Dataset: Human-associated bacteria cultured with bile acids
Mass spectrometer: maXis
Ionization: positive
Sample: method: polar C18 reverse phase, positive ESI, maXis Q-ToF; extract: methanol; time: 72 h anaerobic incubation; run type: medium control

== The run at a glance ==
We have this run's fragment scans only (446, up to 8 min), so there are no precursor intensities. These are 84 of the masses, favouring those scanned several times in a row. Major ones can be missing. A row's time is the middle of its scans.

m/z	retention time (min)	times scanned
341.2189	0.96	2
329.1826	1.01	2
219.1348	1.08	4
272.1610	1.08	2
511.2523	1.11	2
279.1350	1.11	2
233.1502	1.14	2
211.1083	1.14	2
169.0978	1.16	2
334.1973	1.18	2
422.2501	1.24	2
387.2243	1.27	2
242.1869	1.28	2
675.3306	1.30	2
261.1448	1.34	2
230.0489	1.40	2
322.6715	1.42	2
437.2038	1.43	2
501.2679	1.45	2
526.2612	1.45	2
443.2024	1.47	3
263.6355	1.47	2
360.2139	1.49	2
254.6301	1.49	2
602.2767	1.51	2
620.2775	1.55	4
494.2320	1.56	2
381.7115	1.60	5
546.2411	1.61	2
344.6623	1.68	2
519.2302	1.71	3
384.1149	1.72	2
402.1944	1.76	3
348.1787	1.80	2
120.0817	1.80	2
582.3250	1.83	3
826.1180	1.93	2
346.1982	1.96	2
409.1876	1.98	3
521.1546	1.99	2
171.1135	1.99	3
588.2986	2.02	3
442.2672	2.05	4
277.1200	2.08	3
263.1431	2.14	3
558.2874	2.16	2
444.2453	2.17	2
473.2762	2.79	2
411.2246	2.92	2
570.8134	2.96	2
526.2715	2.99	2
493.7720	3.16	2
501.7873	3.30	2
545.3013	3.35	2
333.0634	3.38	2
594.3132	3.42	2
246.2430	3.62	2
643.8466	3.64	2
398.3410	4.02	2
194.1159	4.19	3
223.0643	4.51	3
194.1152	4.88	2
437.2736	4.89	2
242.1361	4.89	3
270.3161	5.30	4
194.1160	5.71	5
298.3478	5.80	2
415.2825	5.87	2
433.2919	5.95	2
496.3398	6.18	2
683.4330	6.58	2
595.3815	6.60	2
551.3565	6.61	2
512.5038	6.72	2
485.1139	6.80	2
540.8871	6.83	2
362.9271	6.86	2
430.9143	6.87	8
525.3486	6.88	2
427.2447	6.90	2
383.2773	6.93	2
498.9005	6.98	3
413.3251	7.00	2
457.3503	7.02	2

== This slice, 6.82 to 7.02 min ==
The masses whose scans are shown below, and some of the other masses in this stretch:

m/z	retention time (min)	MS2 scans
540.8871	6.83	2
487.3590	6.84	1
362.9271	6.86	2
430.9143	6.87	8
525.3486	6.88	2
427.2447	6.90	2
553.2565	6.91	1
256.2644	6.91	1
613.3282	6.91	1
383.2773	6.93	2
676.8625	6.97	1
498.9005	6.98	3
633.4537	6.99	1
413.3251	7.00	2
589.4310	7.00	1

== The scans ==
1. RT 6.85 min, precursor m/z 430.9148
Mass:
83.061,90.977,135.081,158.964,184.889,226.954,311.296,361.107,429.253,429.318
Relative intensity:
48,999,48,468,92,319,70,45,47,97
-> Reads as salt cluster ion.

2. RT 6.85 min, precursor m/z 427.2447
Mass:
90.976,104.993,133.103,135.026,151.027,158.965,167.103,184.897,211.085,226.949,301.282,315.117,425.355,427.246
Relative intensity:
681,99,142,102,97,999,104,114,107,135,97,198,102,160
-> Tentative composition C24H36NaO5+. A better scan would help confirm this. Much of the strong signal is not assigned to this ion.

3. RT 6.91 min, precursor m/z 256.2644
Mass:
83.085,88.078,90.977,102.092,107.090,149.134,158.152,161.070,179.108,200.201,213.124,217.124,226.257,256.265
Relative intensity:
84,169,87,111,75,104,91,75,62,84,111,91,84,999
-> Composition C16H34NO+; not identified further. A better scan would help confirm this.

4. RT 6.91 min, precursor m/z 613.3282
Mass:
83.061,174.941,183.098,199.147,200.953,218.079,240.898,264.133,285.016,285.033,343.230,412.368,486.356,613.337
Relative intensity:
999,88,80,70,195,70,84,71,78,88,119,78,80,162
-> Tentative composition C34H37N12+. A better scan would help confirm this.
Assigned peaks: 83.061 = C4H7N2+

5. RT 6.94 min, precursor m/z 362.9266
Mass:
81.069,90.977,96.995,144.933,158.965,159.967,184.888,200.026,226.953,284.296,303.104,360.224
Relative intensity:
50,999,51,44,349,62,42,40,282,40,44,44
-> Reads as salt cluster ion.

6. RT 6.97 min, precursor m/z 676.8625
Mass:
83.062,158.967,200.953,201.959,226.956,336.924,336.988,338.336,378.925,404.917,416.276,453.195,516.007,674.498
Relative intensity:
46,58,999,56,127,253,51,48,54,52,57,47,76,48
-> Reads as inorganic or metal-containing ion. A better scan would help confirm this.

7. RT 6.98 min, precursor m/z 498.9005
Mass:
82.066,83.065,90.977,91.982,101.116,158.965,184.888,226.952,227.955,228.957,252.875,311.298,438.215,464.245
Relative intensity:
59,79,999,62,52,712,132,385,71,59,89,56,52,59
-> Reads as salt cluster ion.

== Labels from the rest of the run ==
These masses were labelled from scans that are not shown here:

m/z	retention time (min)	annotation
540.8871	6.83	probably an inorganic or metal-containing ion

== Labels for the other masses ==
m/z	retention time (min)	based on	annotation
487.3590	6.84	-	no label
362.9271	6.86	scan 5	probably a salt cluster ion
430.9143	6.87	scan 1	probably a salt cluster ion
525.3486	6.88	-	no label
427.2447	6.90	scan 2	tentatively C24H36NaO5+ (the spectrum may be mixed)
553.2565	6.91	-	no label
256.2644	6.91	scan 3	probably C16H34NO+
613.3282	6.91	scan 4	tentatively C34H37N12+
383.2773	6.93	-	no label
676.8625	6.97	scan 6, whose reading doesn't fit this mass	no label
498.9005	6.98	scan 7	probably a salt cluster ion
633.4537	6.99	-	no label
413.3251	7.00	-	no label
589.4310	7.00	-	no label